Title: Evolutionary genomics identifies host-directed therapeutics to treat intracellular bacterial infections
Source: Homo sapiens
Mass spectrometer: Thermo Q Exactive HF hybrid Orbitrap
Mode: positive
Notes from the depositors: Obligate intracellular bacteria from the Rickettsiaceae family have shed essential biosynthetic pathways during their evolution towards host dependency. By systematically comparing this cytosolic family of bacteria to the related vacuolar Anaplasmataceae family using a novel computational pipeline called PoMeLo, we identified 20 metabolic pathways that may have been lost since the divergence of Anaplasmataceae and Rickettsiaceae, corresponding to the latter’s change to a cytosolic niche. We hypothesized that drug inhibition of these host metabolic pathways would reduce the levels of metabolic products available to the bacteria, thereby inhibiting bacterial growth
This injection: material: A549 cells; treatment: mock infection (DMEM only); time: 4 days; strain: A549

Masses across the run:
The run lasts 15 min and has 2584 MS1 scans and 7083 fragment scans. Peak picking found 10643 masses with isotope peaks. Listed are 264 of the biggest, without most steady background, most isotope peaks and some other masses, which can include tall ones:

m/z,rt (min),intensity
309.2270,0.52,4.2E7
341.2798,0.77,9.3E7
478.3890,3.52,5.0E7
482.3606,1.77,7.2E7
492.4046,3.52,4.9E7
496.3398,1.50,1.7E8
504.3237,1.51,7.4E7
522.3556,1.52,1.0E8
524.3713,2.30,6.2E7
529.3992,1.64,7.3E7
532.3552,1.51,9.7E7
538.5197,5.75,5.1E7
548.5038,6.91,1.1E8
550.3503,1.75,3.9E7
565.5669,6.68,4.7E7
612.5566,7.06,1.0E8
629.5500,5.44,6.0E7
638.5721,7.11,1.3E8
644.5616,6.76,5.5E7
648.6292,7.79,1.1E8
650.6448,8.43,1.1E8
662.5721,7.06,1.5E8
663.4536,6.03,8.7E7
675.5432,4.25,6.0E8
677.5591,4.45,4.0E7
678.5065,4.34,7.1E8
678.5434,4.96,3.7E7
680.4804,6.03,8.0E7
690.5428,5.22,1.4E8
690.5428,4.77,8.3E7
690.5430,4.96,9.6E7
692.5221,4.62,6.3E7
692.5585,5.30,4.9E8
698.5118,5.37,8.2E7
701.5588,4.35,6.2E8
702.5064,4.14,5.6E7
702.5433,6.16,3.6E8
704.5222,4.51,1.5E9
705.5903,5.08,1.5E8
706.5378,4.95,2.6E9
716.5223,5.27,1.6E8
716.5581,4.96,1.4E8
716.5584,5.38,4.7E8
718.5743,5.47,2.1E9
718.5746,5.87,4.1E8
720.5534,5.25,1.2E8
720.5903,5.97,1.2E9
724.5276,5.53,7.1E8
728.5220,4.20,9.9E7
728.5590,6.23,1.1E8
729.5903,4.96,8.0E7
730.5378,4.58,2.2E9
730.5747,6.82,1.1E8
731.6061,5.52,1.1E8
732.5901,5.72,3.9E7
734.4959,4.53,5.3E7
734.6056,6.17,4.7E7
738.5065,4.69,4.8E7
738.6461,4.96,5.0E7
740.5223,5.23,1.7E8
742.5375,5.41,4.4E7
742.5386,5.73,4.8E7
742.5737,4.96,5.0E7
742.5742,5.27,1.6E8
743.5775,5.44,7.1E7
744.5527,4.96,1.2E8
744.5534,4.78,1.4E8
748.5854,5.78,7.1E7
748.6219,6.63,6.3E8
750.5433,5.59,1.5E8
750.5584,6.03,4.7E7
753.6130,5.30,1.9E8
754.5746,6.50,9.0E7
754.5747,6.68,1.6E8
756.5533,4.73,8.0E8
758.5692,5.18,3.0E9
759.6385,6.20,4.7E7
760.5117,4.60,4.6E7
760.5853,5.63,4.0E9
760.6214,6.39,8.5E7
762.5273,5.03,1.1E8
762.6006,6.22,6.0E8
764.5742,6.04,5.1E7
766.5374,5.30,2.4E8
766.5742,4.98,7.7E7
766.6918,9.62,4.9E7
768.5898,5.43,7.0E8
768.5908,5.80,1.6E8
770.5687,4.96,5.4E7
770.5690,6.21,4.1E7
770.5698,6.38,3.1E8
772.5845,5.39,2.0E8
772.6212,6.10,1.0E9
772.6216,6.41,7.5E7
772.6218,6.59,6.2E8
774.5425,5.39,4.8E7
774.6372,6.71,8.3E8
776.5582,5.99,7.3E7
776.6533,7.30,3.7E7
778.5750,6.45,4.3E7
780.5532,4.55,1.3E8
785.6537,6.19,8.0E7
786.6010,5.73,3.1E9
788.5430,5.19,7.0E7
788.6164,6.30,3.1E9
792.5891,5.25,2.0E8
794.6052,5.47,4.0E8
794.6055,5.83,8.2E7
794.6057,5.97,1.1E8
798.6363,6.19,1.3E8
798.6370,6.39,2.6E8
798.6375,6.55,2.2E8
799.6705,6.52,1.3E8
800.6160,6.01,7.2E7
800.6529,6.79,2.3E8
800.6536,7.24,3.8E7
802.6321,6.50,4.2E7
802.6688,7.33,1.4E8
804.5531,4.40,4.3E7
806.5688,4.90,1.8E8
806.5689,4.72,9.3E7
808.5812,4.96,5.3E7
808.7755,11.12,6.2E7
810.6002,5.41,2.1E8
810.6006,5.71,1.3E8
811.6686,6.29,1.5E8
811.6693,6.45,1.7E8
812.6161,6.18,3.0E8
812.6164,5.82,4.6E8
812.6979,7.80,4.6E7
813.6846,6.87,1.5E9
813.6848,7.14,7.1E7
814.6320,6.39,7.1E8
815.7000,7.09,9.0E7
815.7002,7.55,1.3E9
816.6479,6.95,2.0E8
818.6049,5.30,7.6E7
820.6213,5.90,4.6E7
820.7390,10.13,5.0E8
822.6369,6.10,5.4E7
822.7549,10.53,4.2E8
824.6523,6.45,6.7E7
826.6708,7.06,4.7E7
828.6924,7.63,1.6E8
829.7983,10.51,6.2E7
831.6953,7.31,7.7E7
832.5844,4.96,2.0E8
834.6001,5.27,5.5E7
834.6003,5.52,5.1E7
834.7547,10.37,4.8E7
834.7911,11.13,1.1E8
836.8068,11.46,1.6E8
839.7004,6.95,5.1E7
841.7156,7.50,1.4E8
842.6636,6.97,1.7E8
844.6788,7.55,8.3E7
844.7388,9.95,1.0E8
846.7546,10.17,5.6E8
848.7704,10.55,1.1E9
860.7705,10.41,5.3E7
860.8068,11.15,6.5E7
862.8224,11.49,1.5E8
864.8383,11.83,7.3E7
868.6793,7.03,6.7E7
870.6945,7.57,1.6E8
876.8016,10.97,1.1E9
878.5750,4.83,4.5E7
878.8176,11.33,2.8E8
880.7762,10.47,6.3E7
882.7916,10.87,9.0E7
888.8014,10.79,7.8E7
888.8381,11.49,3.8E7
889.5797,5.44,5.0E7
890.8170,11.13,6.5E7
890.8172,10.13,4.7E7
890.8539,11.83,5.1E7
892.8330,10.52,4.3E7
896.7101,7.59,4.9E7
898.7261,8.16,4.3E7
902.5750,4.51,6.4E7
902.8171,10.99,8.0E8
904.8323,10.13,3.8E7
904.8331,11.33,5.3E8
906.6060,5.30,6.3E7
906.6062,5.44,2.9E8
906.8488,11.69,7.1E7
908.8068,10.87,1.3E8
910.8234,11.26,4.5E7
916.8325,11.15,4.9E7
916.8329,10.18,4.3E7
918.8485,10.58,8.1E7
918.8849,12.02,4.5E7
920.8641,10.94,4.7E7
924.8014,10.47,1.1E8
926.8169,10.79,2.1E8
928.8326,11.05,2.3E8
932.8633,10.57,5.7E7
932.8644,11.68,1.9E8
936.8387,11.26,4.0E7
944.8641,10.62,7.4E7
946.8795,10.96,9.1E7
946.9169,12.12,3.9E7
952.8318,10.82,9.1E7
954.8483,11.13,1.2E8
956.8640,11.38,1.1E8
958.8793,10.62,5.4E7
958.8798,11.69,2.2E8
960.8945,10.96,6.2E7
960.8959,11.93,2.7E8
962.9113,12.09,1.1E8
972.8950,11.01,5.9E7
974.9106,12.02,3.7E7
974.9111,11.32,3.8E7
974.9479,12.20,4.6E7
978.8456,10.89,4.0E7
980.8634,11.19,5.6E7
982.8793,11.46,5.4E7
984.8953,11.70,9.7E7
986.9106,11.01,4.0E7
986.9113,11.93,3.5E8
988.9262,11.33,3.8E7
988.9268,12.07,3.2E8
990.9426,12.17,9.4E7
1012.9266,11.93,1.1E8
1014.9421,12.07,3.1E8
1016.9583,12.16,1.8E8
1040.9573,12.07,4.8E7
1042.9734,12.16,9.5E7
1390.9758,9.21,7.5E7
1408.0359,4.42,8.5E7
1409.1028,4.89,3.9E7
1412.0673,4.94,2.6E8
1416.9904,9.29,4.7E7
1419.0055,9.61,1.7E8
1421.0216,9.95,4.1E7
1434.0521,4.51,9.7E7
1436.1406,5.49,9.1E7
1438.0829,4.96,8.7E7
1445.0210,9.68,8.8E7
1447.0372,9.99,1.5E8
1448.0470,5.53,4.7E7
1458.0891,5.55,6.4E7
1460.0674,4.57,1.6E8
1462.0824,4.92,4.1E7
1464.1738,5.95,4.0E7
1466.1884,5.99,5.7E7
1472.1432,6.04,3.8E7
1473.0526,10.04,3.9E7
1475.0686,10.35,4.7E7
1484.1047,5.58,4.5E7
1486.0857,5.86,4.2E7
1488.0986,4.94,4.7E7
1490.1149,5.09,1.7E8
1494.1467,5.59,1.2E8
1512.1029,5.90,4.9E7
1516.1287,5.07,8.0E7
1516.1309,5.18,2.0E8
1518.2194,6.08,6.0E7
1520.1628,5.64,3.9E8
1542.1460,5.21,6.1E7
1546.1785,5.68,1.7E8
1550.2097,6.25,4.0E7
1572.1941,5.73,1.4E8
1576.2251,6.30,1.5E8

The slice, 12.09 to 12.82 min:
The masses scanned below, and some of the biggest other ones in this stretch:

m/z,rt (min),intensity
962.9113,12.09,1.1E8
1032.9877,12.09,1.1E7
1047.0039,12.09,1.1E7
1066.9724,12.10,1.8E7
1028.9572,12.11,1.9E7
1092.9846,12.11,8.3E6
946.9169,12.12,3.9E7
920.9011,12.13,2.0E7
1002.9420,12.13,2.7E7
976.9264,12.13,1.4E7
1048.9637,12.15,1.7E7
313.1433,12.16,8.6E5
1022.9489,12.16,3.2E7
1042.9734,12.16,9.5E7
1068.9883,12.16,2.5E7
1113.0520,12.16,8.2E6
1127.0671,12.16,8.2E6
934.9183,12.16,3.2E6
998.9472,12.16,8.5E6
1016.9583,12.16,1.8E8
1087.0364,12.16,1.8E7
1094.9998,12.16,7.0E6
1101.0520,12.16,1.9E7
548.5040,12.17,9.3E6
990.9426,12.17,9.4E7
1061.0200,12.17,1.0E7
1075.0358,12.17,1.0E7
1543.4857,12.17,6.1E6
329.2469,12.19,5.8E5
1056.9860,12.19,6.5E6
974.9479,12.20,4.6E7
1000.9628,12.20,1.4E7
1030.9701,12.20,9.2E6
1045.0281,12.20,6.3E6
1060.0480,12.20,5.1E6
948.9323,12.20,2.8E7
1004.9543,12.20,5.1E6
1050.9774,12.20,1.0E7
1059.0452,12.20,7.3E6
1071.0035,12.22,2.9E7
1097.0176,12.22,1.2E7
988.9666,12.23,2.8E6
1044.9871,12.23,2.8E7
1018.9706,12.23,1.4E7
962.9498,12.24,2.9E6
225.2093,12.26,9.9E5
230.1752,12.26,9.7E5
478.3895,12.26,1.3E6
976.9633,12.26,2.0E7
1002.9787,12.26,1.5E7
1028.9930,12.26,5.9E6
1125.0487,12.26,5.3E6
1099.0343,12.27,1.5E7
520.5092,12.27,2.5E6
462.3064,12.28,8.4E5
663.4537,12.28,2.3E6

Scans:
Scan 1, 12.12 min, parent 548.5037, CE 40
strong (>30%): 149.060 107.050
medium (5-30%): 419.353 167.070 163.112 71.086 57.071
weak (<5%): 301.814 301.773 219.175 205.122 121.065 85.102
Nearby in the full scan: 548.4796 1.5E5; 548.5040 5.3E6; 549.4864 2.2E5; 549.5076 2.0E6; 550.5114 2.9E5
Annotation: Likely Irganox 1076, CCCCCCCCCCCCCCCCCCOC(=O)CCc1cc(C(C)(C)C)c(O)c(C(C)(C)C)c1 or a close isomer (C35H62O3, [M+NH4]+). Confidence 0.82. Class: Fatty Acyls.
Peak assignments: m/z 57.071 C4H9+; m/z 71.086 C5H11+; m/z 107.050 C7H7O+; m/z 121.065 C8H9O+; m/z 149.060 C9H9O2+; m/z 163.112 C11H15O+; m/z 167.070 C9H11O3+; m/z 219.175 C15H23O+

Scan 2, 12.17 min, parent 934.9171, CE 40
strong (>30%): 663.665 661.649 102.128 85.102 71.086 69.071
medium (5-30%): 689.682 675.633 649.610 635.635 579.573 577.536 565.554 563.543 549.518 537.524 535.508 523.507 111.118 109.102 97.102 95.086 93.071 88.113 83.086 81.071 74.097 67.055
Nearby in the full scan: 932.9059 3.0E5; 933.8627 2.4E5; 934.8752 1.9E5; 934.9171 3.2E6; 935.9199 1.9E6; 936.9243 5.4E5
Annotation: Ion formula probably C60H120NO5+. Confidence 0.53.
Peak assignments: m/z 67.055 C5H7+; m/z 69.071 C5H9+; m/z 71.086 C5H11+; m/z 81.071 C6H9+; m/z 83.086 C6H11+; m/z 85.102 C6H13+; m/z 93.071 C7H9+; m/z 95.086 C7H11+; m/z 97.102 C7H13+; m/z 109.102 C8H13+; m/z 111.118 C8H15+; m/z 563.543 C37H71O3+; m/z 579.573 C38H75O3+

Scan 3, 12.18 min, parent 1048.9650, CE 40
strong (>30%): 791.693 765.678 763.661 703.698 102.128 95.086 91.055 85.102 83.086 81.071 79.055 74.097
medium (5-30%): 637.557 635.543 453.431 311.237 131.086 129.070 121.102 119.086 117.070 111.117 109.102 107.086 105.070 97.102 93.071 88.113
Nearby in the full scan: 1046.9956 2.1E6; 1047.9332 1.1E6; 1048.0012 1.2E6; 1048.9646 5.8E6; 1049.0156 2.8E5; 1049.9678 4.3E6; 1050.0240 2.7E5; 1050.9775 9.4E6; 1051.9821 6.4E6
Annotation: Fragments with one fitting formula: 129.070 C10H9+, 121.102 C9H13+, 119.086 C9H11+, 117.070 C9H9+, 111.117 C8H15+, 109.102 C8H13+, 107.086 C8H11+, 105.070 C8H9+, 102.128 C6H16N+, 97.102 C7H13+, 95.086 C7H11+, 93.071 C7H9+, 91.055 C7H7+, 88.113 C5H14N+, 85.102 C6H13+, 83.086 C6H11+, 81.071 C6H9+, 79.055 C6H7+, 74.097 C4H12N+. Often a marker: 91.055 (benzyl or tropylium); isomers are possible.

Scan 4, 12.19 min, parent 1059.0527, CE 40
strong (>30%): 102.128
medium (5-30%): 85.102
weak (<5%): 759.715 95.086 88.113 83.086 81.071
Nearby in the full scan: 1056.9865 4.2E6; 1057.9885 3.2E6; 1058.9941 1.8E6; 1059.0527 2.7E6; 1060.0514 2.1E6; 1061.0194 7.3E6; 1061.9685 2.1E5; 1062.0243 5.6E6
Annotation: Fragments with one fitting formula: 102.128 C6H16N+, 85.102 C6H13+.

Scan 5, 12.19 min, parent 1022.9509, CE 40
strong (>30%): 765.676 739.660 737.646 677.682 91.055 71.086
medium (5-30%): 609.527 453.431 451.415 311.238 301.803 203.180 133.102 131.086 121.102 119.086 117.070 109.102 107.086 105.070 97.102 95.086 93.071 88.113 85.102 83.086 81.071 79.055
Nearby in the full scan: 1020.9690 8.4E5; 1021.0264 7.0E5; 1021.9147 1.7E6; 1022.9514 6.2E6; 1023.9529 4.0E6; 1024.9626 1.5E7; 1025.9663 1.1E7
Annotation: Fragments with one fitting formula: 133.102 C10H13+, 131.086 C10H11+, 121.102 C9H13+, 119.086 C9H11+, 117.070 C9H9+, 109.102 C8H13+, 107.086 C8H11+, 105.070 C8H9+, 97.102 C7H13+, 95.086 C7H11+, 93.071 C7H9+, 91.055 C7H7+, 85.102 C6H13+, 83.086 C6H11+, 81.071 C6H9+, 79.055 C6H7+, 71.086 C5H11+. Often a marker: 91.055 (benzyl or tropylium); isomers are possible.

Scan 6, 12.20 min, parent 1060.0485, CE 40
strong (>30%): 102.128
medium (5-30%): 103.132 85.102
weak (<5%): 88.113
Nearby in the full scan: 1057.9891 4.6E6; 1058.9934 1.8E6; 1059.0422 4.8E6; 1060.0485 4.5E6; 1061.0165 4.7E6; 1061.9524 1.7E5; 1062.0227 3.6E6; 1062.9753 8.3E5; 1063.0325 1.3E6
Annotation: Fragments with one fitting formula: 102.128 C6H16N+, 85.102 C6H13+.

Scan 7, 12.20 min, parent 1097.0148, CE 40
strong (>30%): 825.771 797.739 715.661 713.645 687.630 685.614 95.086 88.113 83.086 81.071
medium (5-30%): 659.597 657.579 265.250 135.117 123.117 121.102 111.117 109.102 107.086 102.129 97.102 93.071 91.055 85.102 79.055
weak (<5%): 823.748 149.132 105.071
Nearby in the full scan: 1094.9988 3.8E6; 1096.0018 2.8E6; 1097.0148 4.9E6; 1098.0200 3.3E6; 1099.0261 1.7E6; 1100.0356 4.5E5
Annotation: Ion formula probably C69H135NNaO6+. Another ion of the same compound would help confirm this. Confidence 0.55.
Peak assignments: m/z 79.055 C6H7+; m/z 81.071 C6H9+; m/z 83.086 C6H11+; m/z 85.102 C6H13+; m/z 88.113 C5H14N+; m/z 91.055 C7H7+; m/z 93.071 C7H9+; m/z 95.086 C7H11+; m/z 97.102 C7H13+; m/z 102.129 C6H16N+; m/z 105.071 C8H9+; m/z 107.086 C8H11+; m/z 109.102 C8H13+; m/z 111.117 C8H15+; m/z 121.102 C9H13+; m/z 123.117 C9H15+; m/z 135.117 C10H15+; m/z 659.597 C41H80NaO4+; m/z 685.614 C43H82NaO4+; m/z 687.630 C43H84NaO4+; m/z 713.645 C45H86NaO4+; m/z 715.661 C45H88NaO4+; m/z 797.739 C51H98NaO4+; m/z 825.771 C53H102NaO4+

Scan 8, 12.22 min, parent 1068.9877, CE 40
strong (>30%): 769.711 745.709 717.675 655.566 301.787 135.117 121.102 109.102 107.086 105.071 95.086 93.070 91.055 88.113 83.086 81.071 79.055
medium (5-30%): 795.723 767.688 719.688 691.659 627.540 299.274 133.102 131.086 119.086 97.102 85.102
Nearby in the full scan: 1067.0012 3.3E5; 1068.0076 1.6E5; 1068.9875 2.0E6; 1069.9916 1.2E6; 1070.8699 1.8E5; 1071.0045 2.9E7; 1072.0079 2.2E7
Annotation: Ion formula probably C69H130NO6+. Confidence 0.89. Class: Glycerolipids.
Peak assignments: m/z 79.055 C6H7+; m/z 81.071 C6H9+; m/z 83.086 C6H11+; m/z 85.102 C6H13+; m/z 91.055 C7H7+; m/z 93.070 C7H9+; m/z 95.086 C7H11+; m/z 97.102 C7H13+; m/z 105.071 C8H9+; m/z 107.086 C8H11+; m/z 109.102 C8H13+; m/z 119.086 C9H11+; m/z 121.102 C9H13+; m/z 131.086 C10H11+; m/z 133.102 C10H13+; m/z 135.117 C10H15+; m/z 299.274 C22H35+; m/z 627.540 C41H71O4+; m/z 769.711 C51H93O4+

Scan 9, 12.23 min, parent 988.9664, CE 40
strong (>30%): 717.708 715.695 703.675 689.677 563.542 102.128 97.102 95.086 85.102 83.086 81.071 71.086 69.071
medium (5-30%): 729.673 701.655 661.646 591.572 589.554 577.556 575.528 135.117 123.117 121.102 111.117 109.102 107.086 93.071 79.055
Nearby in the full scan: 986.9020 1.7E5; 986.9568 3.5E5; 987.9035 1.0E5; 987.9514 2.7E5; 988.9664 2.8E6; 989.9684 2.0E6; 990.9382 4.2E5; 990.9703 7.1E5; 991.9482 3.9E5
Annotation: Ion formula probably C64H126NO5+. Confidence 0.50.
Peak assignments: m/z 69.071 C5H9+; m/z 71.086 C5H11+; m/z 79.055 C6H7+; m/z 81.071 C6H9+; m/z 83.086 C6H11+; m/z 85.102 C6H13+; m/z 93.071 C7H9+; m/z 95.086 C7H11+; m/z 97.102 C7H13+; m/z 107.086 C8H11+; m/z 109.102 C8H13+; m/z 111.117 C8H15+; m/z 121.102 C9H13+; m/z 123.117 C9H15+; m/z 135.117 C10H15+; m/z 563.542 C37H71O3+

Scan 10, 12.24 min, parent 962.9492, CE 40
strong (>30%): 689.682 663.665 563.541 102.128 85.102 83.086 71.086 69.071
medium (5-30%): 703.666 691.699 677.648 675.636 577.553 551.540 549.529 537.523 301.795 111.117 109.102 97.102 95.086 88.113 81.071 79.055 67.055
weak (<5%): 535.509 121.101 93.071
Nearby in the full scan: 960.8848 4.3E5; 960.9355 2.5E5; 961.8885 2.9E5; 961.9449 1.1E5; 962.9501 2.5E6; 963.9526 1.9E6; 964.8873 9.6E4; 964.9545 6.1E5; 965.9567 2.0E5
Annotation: Fragments with one fitting formula: 111.117 C8H15+, 109.102 C8H13+, 102.128 C6H16N+, 97.102 C7H13+, 95.086 C7H11+, 88.113 C5H14N+, 85.102 C6H13+, 83.086 C6H11+, 81.071 C6H9+, 79.055 C6H7+, 71.086 C5H11+, 69.071 C5H9+, 67.055 C5H7+.

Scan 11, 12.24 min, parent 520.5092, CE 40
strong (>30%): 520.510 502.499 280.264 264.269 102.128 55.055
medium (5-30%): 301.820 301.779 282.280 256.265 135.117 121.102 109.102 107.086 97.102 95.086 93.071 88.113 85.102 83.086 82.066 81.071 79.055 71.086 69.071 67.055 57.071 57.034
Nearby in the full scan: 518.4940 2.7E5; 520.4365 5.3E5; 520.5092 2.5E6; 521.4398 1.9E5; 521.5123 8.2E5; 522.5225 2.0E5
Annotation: The ion is C34H66NO2+. Confidence 0.99.
Peak assignments: m/z 55.055 C4H7+; m/z 57.034 C3H5O+; m/z 57.071 C4H9+; m/z 67.055 C5H7+; m/z 69.071 C5H9+; m/z 71.086 C5H11+; m/z 79.055 C6H7+; m/z 81.071 C6H9+; m/z 82.066 C5H8N+; m/z 83.086 C6H11+; m/z 85.102 C6H13+; m/z 88.113 C5H14N+; m/z 93.071 C7H9+; m/z 95.086 C7H11+; m/z 97.102 C7H13+; m/z 102.128 C6H16N+; m/z 107.086 C8H11+; m/z 109.102 C8H13+; m/z 121.102 C9H13+; m/z 135.117 C10H15+; m/z 256.265 C16H34NO+; m/z 280.264 C18H34NO+; m/z 282.280 C18H36NO+; m/z 520.510 C34H66NO2+ precursor

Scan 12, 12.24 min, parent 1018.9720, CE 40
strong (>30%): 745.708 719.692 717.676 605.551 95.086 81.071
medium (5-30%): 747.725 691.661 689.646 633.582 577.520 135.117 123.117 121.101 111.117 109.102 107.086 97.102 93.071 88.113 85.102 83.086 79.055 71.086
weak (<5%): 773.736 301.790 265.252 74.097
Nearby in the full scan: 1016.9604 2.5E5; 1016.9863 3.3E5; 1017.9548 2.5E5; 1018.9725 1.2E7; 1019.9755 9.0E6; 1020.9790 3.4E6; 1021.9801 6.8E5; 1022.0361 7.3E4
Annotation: The ion is C65H128NO6+.

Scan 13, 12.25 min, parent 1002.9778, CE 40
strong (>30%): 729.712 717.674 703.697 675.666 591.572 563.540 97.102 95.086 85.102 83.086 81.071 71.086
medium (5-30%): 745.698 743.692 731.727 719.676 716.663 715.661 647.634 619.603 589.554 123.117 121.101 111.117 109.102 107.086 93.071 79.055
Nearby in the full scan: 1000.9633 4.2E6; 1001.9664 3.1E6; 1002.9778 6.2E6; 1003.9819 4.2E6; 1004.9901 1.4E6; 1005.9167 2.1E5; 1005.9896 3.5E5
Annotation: Fragments with one fitting formula: 123.117 C9H15+, 121.101 C9H13+, 111.117 C8H15+, 109.102 C8H13+, 107.086 C8H11+, 97.102 C7H13+, 95.086 C7H11+, 93.071 C7H9+, 85.102 C6H13+, 83.086 C6H11+, 81.071 C6H9+, 79.055 C6H7+, 71.086 C5H11+.

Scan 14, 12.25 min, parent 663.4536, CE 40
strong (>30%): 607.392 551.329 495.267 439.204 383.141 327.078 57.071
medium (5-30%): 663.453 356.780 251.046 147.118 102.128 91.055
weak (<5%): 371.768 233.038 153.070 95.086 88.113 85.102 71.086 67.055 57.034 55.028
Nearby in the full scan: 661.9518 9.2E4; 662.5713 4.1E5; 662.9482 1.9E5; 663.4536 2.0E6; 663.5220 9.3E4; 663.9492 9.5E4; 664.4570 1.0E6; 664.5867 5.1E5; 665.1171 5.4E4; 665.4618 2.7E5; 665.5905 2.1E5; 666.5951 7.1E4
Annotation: Fragments with one fitting formula: 147.118 C11H15+, 102.128 C6H16N+, 91.055 C7H7+.

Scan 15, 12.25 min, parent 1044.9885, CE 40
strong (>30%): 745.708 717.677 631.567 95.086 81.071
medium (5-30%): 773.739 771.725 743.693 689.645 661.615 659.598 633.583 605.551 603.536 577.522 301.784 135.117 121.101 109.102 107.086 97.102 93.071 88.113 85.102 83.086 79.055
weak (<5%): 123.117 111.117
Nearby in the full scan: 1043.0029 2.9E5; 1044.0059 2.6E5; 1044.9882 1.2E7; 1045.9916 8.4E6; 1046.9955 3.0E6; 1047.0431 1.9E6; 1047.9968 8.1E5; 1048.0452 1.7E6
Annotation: The ion is C67H130NO6+.

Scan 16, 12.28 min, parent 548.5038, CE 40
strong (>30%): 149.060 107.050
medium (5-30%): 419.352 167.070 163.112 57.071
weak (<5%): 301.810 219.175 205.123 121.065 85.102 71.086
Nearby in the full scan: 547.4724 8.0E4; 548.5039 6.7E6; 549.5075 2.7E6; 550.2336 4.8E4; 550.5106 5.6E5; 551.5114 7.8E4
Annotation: Likely Irganox 1076, CCCCCCCCCCCCCCCCCCOC(=O)CCc1cc(C(C)(C)C)c(O)c(C(C)(C)C)c1 or a close isomer (C35H62O3, [M+NH4]+). Confidence 0.82. Class: Fatty Acyls.
Peak assignments: m/z 57.071 C4H9+; m/z 71.086 C5H11+; m/z 107.050 C7H7O+; m/z 149.060 C9H9O2+; m/z 163.112 C11H15O+; m/z 167.070 C9H11O3+

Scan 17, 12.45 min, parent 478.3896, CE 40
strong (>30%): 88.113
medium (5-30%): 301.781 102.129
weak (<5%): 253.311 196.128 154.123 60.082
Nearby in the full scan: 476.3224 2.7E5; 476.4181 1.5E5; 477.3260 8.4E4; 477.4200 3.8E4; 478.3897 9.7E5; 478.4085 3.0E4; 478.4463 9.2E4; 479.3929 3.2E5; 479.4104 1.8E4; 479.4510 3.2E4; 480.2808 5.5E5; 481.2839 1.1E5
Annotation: Ion formula probably C29H52NO4+. Confidence 0.87. Class: Steroids and steroid derivatives. This scan alone may not settle the call.
Peak assignments: m/z 88.113 C5H14N+; m/z 102.129 C6H16N+

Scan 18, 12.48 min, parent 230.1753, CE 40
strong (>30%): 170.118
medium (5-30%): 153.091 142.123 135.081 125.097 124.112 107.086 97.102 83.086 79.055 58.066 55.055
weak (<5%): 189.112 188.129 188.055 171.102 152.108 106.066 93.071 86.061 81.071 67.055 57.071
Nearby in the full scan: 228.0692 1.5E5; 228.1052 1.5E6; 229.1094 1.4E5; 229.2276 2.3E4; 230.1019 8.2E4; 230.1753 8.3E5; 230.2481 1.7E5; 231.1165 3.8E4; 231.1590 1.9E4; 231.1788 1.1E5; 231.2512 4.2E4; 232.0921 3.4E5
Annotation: Likely formula C12H23NO3 ([M+H]+, ion C12H24NO3+). Confidence 0.78. Class: Fatty Acyls.
Peak assignments: m/z 55.055 C4H7+; m/z 58.066 C3H8N+; m/z 67.055 C5H7+; m/z 79.055 C6H7+; m/z 83.086 C6H11+; m/z 97.102 C7H13+; m/z 107.086 C8H11+; m/z 124.112 C8H14N+; m/z 125.097 C8H13O+; m/z 135.081 C9H11O+; m/z 142.123 C8H16NO+; m/z 152.108 C9H14NO+; m/z 153.091 C9H13O2+; m/z 170.118 C9H16NO2+

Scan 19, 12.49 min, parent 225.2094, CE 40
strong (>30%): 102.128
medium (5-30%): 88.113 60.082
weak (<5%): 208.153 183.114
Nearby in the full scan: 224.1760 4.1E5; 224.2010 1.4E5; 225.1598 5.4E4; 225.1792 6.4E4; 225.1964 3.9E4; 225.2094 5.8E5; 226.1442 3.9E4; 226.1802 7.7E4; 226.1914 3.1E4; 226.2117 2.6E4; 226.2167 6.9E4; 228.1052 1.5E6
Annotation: Fragments with one fitting formula: 102.128 C6H16N+, 88.113 C5H14N+, 60.082 C3H10N+.

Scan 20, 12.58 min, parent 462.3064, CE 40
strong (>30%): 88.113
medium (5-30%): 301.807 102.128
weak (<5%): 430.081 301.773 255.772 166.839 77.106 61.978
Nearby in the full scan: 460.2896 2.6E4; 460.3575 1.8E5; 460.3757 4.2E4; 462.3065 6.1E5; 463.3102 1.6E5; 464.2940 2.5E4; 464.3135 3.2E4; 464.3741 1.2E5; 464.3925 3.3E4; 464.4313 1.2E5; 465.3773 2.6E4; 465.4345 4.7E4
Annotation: Fragments with one fitting formula: 102.128 C6H16N+, 88.113 C5H14N+. Tentative formulas, best first: C23H44NO8+, score 0.59.

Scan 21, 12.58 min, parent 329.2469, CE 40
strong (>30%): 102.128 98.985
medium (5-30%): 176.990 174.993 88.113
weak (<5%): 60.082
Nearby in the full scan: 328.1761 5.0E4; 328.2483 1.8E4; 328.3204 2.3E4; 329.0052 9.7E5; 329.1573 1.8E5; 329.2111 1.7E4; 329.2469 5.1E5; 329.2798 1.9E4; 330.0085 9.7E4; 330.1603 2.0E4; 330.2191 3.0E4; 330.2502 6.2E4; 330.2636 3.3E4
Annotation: Fragments with one fitting formula: 102.128 C6H16N+, 88.113 C5H14N+. The spectrum may be mixed.

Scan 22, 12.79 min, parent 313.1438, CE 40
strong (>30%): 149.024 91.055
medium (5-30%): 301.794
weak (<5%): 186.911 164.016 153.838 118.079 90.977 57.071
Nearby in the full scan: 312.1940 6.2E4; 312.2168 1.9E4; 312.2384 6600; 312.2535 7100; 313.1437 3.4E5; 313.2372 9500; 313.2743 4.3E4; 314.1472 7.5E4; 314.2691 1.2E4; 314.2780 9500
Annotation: Likely Benzyl butyl phthalate, CCCCOC(=O)c1ccccc1C(=O)OCc1ccccc1 or a close isomer (C19H20O4, [M+H]+). Confidence 0.80.
Peak assignments: m/z 91.055 C7H7+; m/z 149.024 C8H5O3+

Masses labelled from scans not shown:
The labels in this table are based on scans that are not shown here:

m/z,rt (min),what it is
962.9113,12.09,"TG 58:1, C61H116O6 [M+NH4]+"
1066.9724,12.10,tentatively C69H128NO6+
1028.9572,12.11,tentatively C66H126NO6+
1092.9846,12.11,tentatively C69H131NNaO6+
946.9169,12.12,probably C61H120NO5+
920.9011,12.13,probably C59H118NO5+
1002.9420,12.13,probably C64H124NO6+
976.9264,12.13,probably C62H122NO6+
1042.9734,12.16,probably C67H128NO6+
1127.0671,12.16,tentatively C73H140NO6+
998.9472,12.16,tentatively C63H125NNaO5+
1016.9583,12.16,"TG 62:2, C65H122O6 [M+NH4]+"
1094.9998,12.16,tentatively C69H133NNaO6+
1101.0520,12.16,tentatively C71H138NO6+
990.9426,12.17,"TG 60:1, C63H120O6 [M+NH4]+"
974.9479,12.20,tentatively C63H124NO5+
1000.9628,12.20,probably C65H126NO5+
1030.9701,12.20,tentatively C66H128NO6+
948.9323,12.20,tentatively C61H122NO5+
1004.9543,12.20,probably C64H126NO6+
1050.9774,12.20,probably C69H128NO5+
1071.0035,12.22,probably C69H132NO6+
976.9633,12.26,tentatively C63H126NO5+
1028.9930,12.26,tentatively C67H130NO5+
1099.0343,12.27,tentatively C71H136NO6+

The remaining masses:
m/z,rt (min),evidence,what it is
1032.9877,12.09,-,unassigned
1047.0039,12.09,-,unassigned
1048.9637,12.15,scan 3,unassigned
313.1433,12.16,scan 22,"likely Benzyl butyl phthalate or an isomer, C19H20O4 [M+H]+, usually a lab contaminant"
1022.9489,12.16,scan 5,unassigned
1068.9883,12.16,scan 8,tentatively C69H130NO6+
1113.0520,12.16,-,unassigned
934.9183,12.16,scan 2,tentatively C60H120NO5+
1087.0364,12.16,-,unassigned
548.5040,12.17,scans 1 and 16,"likely Irganox 1076 or an isomer, C35H62O3 [M+NH4]+, usually a lab contaminant"
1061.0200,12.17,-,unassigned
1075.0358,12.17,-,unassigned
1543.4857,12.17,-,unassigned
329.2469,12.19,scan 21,unassigned
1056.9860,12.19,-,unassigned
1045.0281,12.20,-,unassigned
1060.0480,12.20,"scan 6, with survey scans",probably an isotope peak of 1059.0452
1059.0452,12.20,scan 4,unassigned
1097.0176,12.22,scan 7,tentatively C69H135NNaO6+
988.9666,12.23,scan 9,tentatively C64H126NO5+
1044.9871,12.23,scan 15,probably C67H130NO6+
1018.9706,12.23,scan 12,probably C65H128NO6+
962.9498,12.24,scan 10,unassigned
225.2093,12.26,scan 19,unassigned
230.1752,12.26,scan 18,probably C12H23NO3 [M+H]+
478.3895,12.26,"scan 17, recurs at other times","tentatively C29H52NO4+ (perhaps background, or a peak's tail)"
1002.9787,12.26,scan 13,unassigned
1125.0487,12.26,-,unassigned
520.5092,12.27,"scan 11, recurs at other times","C34H66NO2+ (perhaps background, or a peak's tail)"
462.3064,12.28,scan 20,unassigned
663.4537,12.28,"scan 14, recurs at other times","unassigned (perhaps background, or a peak's tail)"